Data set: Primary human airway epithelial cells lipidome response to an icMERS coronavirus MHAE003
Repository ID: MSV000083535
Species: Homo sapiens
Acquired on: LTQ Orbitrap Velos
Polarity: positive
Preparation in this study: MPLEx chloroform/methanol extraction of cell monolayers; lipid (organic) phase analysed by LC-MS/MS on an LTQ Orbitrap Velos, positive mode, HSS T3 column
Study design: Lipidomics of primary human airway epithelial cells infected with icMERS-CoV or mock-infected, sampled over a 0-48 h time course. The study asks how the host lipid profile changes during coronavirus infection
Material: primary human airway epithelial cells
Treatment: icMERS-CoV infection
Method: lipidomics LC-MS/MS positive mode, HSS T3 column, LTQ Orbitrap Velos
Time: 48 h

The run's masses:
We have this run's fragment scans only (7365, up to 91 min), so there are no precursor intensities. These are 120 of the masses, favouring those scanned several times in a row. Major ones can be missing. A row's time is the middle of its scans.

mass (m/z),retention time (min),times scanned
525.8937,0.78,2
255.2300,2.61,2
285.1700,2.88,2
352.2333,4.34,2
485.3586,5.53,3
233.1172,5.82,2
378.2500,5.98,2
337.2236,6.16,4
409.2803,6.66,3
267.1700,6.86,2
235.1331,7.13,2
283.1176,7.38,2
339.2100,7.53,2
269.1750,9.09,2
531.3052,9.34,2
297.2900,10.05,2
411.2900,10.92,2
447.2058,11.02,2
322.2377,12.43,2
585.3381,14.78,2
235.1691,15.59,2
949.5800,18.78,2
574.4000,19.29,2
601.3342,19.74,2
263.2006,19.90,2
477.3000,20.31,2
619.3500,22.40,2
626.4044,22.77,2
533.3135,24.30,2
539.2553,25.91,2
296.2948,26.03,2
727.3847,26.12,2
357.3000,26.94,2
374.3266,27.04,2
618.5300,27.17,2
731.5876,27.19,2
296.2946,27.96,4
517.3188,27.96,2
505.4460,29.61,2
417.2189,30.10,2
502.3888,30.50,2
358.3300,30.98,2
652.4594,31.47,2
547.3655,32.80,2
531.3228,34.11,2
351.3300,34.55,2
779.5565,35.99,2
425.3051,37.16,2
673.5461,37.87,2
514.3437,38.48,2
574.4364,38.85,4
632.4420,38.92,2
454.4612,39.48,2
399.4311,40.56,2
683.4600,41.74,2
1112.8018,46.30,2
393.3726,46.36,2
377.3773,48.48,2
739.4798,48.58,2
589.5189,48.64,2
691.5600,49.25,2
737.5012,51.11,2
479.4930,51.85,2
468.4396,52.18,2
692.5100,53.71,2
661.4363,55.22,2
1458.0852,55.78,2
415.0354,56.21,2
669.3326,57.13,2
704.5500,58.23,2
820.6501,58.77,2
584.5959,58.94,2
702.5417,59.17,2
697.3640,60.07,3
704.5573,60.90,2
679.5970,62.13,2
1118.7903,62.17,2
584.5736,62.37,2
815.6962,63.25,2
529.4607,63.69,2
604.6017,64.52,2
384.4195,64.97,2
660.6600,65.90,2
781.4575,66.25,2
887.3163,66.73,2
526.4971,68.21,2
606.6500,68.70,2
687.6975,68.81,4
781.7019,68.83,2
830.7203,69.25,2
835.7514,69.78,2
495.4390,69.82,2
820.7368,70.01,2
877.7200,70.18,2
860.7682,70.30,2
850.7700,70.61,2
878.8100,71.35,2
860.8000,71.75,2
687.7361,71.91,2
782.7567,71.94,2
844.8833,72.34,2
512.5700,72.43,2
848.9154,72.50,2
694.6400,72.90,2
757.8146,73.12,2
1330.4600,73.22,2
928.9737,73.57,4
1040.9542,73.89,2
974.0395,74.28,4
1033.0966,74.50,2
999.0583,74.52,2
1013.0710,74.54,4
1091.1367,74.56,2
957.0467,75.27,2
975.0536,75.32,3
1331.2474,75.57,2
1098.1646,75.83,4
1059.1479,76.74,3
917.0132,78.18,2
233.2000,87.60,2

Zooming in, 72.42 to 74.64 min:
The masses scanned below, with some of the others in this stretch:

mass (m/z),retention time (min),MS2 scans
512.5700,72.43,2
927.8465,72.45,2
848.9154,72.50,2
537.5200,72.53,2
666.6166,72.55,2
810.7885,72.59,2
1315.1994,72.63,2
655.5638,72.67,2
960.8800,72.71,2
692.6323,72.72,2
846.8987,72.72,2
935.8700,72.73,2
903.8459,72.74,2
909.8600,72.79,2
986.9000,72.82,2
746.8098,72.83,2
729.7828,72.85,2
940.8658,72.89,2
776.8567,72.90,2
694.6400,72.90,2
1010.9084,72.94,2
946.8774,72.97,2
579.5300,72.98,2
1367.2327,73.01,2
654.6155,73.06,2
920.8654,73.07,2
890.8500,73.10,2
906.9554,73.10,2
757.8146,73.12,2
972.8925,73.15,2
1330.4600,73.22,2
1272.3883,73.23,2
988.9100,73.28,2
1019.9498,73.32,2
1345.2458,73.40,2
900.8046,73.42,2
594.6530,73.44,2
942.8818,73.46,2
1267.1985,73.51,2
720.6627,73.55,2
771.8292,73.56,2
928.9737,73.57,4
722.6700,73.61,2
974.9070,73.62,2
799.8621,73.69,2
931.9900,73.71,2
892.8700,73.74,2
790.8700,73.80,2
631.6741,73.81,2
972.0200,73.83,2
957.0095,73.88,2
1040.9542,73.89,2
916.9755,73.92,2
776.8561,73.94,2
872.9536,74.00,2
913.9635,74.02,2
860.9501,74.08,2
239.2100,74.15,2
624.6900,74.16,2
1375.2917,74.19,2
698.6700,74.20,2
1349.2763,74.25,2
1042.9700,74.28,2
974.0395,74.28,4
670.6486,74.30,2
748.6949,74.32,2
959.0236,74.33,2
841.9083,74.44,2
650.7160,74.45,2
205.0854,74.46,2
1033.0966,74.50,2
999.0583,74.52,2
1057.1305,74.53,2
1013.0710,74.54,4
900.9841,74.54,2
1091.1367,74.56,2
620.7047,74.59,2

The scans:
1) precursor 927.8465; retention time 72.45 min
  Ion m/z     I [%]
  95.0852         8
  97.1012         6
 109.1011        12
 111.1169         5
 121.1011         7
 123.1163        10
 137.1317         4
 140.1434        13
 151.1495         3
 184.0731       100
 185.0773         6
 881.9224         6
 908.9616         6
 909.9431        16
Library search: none. No formula scored well. Small ions: 140.1434 C9H18N+, 123.1163 C9H15+, 121.1011 C9H13+, 109.1011 C8H13+, 97.1012 C7H13+, 95.0852 C7H11+.

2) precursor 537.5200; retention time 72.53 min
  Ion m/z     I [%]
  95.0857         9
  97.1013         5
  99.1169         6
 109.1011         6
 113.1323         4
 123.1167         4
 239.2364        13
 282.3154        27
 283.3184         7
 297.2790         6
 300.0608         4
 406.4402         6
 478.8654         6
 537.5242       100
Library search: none. No formula scored well. Small ions: 123.1167 C9H15+, 113.1323 C8H17+, 109.1011 C8H13+, 99.1169 C7H15+, 97.1013 C7H13+, 95.0857 C7H11+.

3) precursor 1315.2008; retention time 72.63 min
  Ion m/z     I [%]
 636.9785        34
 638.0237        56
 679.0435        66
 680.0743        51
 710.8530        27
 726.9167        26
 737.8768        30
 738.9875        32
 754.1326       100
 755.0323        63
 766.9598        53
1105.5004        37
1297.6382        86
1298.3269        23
Best ion formula, uncertain: C90H156NO4+. Another ion of the same compound would help confirm this. Much of the strong signal is not assigned to this ion.

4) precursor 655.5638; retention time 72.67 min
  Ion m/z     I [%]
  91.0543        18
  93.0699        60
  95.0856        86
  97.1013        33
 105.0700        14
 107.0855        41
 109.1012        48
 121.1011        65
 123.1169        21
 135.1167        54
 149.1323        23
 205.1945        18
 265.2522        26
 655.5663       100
Ion C43H75O4+, likely [M+H-H2O]+ of C43H76O5; structure open. Confidence 0.75.
Fragment ions: 655.5663 = precursor; 265.2522 = C18H33O+; 205.1945 = C15H25+; 149.1323 = C11H17+; 135.1167 = C10H15+; 123.1169 = C9H15+; 121.1011 = C9H13+; 109.1012 = C8H13+; 107.0855 = C8H11+; 105.0700 = C8H9+; 97.1013 = C7H13+; 95.0856 = C7H11+; 93.0699 = C7H9+; 91.0543 = C7H7+

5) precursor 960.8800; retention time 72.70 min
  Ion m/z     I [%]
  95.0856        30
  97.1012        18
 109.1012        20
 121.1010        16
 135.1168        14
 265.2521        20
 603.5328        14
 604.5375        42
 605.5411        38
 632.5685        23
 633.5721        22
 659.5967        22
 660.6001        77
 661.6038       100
Best ion formula, uncertain: C61H116NO6+. What was isolated is the M+2 isotope of that ion. Confidence 0.51.

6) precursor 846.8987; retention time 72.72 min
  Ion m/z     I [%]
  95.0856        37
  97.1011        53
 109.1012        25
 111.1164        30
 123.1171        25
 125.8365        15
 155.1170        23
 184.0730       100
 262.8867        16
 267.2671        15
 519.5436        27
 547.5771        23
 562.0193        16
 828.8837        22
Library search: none. No formula scored well. Small ions: 123.1171 C9H15+, 111.1164 C8H15+, 109.1012 C8H13+, 97.1011 C7H13+, 95.0856 C7H11+.

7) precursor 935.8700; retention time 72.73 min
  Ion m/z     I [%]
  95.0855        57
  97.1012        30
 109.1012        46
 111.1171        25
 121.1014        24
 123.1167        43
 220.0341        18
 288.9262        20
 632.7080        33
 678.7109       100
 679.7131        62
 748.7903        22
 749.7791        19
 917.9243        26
Best ion formula, uncertain: C58H115N2O6+. Confidence 0.57.
Fragment ions: 749.7791 = C50H101O3+; 748.7903 = C50H102NO2+; 678.7109 = C45H92NO2+; 632.7080 = C44H90N+; 123.1167 = C9H15+; 121.1014 = C9H13+; 111.1171 = C8H15+; 109.1012 = C8H13+; 97.1012 = C7H13+; 95.0855 = C7H11+

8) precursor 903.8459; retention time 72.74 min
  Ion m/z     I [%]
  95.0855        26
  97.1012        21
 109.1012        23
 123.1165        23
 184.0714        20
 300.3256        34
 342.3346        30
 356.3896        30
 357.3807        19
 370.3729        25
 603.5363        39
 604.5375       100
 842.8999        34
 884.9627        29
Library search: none. No formula scored well. Small ions: 123.1165 C9H15+, 109.1012 C8H13+, 97.1012 C7H13+, 95.0855 C7H11+.

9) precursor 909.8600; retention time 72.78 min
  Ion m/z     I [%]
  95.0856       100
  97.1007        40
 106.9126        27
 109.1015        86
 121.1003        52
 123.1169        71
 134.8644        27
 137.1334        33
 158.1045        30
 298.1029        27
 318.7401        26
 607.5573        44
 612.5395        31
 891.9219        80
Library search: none. No formula scored well. Small ions: 137.1334 C10H17+, 123.1169 C9H15+, 109.1015 C8H13+, 97.1007 C7H13+, 95.0856 C7H11+.

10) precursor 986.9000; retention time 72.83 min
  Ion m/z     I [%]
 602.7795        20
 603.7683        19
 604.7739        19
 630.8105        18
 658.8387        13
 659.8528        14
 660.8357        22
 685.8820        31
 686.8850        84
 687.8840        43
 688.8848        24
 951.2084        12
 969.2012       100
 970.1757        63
Best ion formula, uncertain: C63H118NO6+. What was isolated is the M+2 isotope of that ion.

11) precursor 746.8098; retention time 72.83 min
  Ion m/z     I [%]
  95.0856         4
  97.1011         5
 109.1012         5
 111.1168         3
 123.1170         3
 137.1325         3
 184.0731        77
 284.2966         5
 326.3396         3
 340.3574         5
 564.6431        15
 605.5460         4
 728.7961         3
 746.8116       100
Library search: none. No formula scored well. Small ions: 109.1012 C8H13+, 97.1011 C7H13+, 95.0856 C7H11+.

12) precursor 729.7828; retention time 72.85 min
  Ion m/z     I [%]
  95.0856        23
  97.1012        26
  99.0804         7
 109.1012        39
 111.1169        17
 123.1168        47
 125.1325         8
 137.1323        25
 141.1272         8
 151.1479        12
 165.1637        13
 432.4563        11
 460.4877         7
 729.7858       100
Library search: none. Tentative formulas, best first: C51H101O+, score 0.63. The first would be C51H100O as [M+H]+. If C51H101O+: fragment formulas: 165.1637 C12H21+, 151.1479 C11H19+, 141.1272 C9H17O+, 137.1323 C10H17+, 125.1325 C9H17+, 123.1168 C9H15+, 111.1169 C8H15+, 109.1012 C8H13+, 99.0804 C6H11O+, 97.1012 C7H13+, 95.0856 C7H11+.

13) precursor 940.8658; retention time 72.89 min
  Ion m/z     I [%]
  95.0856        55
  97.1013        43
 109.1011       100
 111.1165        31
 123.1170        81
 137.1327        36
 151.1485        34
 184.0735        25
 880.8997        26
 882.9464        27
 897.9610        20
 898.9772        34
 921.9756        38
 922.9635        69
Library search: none. No formula scored well. Small ions: 151.1485 C11H19+, 137.1327 C10H17+, 123.1170 C9H15+, 111.1165 C8H15+, 109.1011 C8H13+, 97.1013 C7H13+, 95.0856 C7H11+.

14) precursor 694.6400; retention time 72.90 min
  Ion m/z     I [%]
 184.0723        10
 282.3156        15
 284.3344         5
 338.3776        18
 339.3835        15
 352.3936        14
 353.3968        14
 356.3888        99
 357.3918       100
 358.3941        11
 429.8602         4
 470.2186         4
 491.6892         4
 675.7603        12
Best ion formula, uncertain: C47H82NO2+. What was isolated is the M+2 isotope of that ion.

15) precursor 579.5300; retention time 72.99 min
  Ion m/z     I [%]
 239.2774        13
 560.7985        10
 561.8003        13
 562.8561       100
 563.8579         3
Ion formula C37H71O4+; adduct and structure open. A better scan would help confirm this.

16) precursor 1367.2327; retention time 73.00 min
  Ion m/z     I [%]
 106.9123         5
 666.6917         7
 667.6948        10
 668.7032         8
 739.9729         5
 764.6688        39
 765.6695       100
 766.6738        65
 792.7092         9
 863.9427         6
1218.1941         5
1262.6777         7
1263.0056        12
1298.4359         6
Best ion formula, uncertain: C94H160NO4+. Another ion of the same compound would help confirm this. Much of the strong signal is not assigned to this ion.

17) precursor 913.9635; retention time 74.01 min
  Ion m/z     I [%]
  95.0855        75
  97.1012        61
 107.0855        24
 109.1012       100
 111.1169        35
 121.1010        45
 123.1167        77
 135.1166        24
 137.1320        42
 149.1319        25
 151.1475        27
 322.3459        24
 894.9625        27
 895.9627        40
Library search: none. No formula scored well. Small ions: 149.1319 C11H17+, 137.1320 C10H17+, 135.1166 C10H15+, 123.1167 C9H15+, 121.1010 C9H13+, 111.1169 C8H15+, 109.1012 C8H13+, 107.0855 C8H11+, 97.1012 C7H13+, 95.0855 C7H11+.

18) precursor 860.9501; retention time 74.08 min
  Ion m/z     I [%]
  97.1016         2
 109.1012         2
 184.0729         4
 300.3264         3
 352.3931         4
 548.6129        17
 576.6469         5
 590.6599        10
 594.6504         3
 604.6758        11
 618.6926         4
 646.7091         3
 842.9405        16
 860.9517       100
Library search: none. No formula scored well. Neutral losses: H2O to 842.9405. Small ions: 109.1012 C8H13+, 97.1016 C7H13+.

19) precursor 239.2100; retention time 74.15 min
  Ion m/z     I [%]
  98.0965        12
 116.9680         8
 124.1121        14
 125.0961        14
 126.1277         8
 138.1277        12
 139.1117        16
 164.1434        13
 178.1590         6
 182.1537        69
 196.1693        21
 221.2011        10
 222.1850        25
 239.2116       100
Ion C14H27N2O+, likely [M+H]+ of C14H26N2O; structure open. Confidence 0.71.
Fragment ions: 239.2116 = precursor; 222.1850 = C14H24NO+; 221.2011 = C14H25N2+; 196.1693 = C12H22NO+; 182.1537 = C11H20NO+; 178.1590 = C12H20N+; 164.1434 = C11H18N+; 139.1117 = C9H15O+; 138.1277 = C9H16N+; 126.1277 = C8H16N+; 125.0961 = C8H13O+; 124.1121 = C8H14N+; 98.0965 = C6H12N+

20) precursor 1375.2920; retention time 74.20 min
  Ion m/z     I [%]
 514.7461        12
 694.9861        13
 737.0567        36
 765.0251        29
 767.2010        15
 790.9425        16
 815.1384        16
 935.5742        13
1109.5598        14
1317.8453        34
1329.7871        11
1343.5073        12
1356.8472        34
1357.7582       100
Best ion formula, uncertain: C94H168NO4+. Another ion of the same compound would help confirm this. Much of the strong signal is not assigned to this ion.

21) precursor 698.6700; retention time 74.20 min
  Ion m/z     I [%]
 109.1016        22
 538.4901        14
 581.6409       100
Best ion formula, uncertain: C47H86NO2+. What was isolated is the M+2 isotope of that ion.

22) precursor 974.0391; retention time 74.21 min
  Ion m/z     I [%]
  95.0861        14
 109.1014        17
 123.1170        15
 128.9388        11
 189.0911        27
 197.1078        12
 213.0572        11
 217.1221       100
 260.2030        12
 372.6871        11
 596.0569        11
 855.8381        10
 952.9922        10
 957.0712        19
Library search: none. No formula scored well. Small ions: 123.1170 C9H15+, 109.1014 C8H13+, 95.0861 C7H11+.

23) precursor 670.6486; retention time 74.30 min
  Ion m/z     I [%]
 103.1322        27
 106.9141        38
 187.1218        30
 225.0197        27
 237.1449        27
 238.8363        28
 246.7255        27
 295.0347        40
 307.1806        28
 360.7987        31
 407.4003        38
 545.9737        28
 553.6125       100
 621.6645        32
Best ion formula, uncertain: C45H84NO2+.

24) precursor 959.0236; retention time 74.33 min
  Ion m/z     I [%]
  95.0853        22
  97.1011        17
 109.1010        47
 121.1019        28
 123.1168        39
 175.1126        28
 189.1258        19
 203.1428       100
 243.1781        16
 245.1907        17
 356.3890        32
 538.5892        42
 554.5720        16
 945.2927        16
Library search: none. No formula scored well. Small ions: 123.1168 C9H15+, 121.1019 C9H13+, 109.1010 C8H13+, 97.1011 C7H13+, 95.0853 C7H11+.

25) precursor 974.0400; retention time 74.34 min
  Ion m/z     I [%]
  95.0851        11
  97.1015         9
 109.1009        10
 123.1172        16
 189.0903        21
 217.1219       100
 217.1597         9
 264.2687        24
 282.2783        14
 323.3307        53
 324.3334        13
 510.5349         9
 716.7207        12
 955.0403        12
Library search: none. No formula scored well. Small ions: 123.1172 C9H15+, 109.1009 C8H13+, 97.1015 C7H13+, 95.0851 C7H11+.

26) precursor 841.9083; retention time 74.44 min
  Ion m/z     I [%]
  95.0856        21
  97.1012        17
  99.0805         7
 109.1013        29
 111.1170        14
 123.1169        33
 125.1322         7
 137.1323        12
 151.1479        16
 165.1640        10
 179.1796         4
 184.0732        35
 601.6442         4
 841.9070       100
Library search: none. No formula scored well. Small ions: 165.1640 C12H21+, 151.1479 C11H19+, 137.1323 C10H17+, 125.1322 C9H17+, 123.1169 C9H15+, 111.1170 C8H15+, 109.1013 C8H13+, 97.1012 C7H13+, 95.0856 C7H11+.

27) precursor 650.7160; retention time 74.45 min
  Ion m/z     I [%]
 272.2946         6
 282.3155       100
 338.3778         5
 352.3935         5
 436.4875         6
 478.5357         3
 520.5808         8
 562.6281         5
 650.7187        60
Ion C44H92NO+, likely [M+H]+ of C44H91NO; structure open. Confidence 0.83.
Fragment ions: 650.7187 = precursor; 562.6281 = C39H80N+; 520.5808 = C36H74N+; 436.4875 = C30H62N+; 352.3935 = C24H50N+; 338.3778 = C23H48N+; 282.3155 = C19H40N+; 272.2946 = C17H38NO+

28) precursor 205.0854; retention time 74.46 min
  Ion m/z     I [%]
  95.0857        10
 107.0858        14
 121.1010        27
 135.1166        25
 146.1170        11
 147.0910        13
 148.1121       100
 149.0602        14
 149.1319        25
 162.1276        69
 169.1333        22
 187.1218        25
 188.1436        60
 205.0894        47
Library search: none. No formula scored well. Small ions: 107.0858 C8H11+, 95.0857 C7H11+.

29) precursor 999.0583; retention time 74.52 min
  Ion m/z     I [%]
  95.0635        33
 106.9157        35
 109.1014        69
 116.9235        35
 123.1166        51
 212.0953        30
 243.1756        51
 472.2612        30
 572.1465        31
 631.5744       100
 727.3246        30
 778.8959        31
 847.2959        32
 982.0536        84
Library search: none. No formula scored well. Small ions: 123.1166 C9H15+, 109.1014 C8H13+.

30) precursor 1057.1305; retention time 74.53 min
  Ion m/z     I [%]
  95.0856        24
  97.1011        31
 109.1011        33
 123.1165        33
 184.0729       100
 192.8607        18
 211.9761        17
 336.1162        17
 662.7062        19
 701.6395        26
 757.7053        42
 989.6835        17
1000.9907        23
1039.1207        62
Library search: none. No formula scored well. Neutral losses: H2O to 1039.1207. Small ions: 123.1165 C9H15+, 109.1011 C8H13+, 97.1011 C7H13+, 95.0856 C7H11+.

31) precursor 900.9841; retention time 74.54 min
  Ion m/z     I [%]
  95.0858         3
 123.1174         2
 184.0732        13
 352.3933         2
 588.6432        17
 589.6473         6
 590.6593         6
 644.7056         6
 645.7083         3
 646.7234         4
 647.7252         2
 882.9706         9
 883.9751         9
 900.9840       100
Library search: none. No formula scored well. Small ions: 123.1174 C9H15+, 95.0858 C7H11+.

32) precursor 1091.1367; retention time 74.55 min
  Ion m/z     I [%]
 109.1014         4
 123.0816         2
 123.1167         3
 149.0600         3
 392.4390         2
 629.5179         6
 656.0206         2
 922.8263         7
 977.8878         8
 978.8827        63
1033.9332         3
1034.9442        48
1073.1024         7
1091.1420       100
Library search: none. No formula scored well. Small ions: 123.1167 C9H15+, 109.1014 C8H13+.

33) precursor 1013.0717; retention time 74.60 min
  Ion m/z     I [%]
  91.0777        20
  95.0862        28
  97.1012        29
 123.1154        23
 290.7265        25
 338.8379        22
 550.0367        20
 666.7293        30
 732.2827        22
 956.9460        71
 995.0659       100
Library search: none. No formula scored well. Neutral losses: H2O to 995.0659. Small ions: 97.1012 C7H13+, 95.0862 C7H11+.

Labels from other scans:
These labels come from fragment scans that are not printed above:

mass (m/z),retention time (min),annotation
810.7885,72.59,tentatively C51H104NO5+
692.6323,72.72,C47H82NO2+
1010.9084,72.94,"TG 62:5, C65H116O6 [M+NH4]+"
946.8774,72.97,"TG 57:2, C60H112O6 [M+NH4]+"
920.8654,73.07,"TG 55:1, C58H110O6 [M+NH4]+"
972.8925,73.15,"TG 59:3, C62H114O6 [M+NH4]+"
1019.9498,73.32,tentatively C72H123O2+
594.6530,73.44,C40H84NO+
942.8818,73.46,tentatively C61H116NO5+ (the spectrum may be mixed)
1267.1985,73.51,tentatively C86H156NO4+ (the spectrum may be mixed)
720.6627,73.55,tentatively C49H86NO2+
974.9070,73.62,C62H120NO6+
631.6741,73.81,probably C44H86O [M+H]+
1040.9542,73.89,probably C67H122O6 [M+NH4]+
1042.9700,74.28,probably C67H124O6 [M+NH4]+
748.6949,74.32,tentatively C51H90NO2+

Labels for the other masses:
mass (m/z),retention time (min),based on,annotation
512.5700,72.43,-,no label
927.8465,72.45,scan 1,no label
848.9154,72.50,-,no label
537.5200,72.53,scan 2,no label
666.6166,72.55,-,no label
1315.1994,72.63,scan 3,tentatively C90H156NO4+ (the spectrum may be mixed)
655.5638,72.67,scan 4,probably C43H76O5 [M+H-H2O]+
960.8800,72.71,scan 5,perhaps an isotope peak of C61H116NO6+
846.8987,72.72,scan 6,no label
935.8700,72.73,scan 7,tentatively C58H115N2O6+
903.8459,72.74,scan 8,no label
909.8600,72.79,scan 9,no label
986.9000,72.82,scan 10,perhaps an isotope peak of C63H118NO6+
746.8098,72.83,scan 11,no label
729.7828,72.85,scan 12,no label
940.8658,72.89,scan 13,no label
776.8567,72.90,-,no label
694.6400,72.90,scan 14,perhaps an isotope peak of C47H82NO2+
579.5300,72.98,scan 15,probably C37H71O4+
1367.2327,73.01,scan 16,tentatively C94H160NO4+ (the spectrum may be mixed)
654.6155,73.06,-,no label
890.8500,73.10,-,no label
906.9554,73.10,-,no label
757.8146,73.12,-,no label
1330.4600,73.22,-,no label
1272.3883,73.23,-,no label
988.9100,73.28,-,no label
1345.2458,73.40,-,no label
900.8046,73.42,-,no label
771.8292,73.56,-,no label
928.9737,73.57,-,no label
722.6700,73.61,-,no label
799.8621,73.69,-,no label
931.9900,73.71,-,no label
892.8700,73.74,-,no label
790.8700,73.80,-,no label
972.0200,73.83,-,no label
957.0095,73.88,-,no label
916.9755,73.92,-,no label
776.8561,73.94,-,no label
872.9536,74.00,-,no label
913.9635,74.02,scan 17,no label
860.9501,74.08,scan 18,no label
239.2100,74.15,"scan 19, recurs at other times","probably C14H26N2O [M+H]+ (perhaps background, or a peak's tail)"
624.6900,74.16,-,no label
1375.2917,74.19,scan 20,tentatively C94H168NO4+ (the spectrum may be mixed)
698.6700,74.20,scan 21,perhaps an isotope peak of C47H86NO2+
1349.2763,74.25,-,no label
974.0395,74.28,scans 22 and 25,no label
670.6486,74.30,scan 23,tentatively C45H84NO2+
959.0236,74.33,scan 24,no label
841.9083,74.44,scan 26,no label
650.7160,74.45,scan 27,probably C44H91NO [M+H]+
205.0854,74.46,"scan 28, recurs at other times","no label (perhaps background, or a peak's tail)"
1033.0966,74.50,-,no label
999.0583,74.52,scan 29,no label
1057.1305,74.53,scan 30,no label
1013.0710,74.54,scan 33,no label
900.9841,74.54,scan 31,no label
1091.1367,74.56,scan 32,no label
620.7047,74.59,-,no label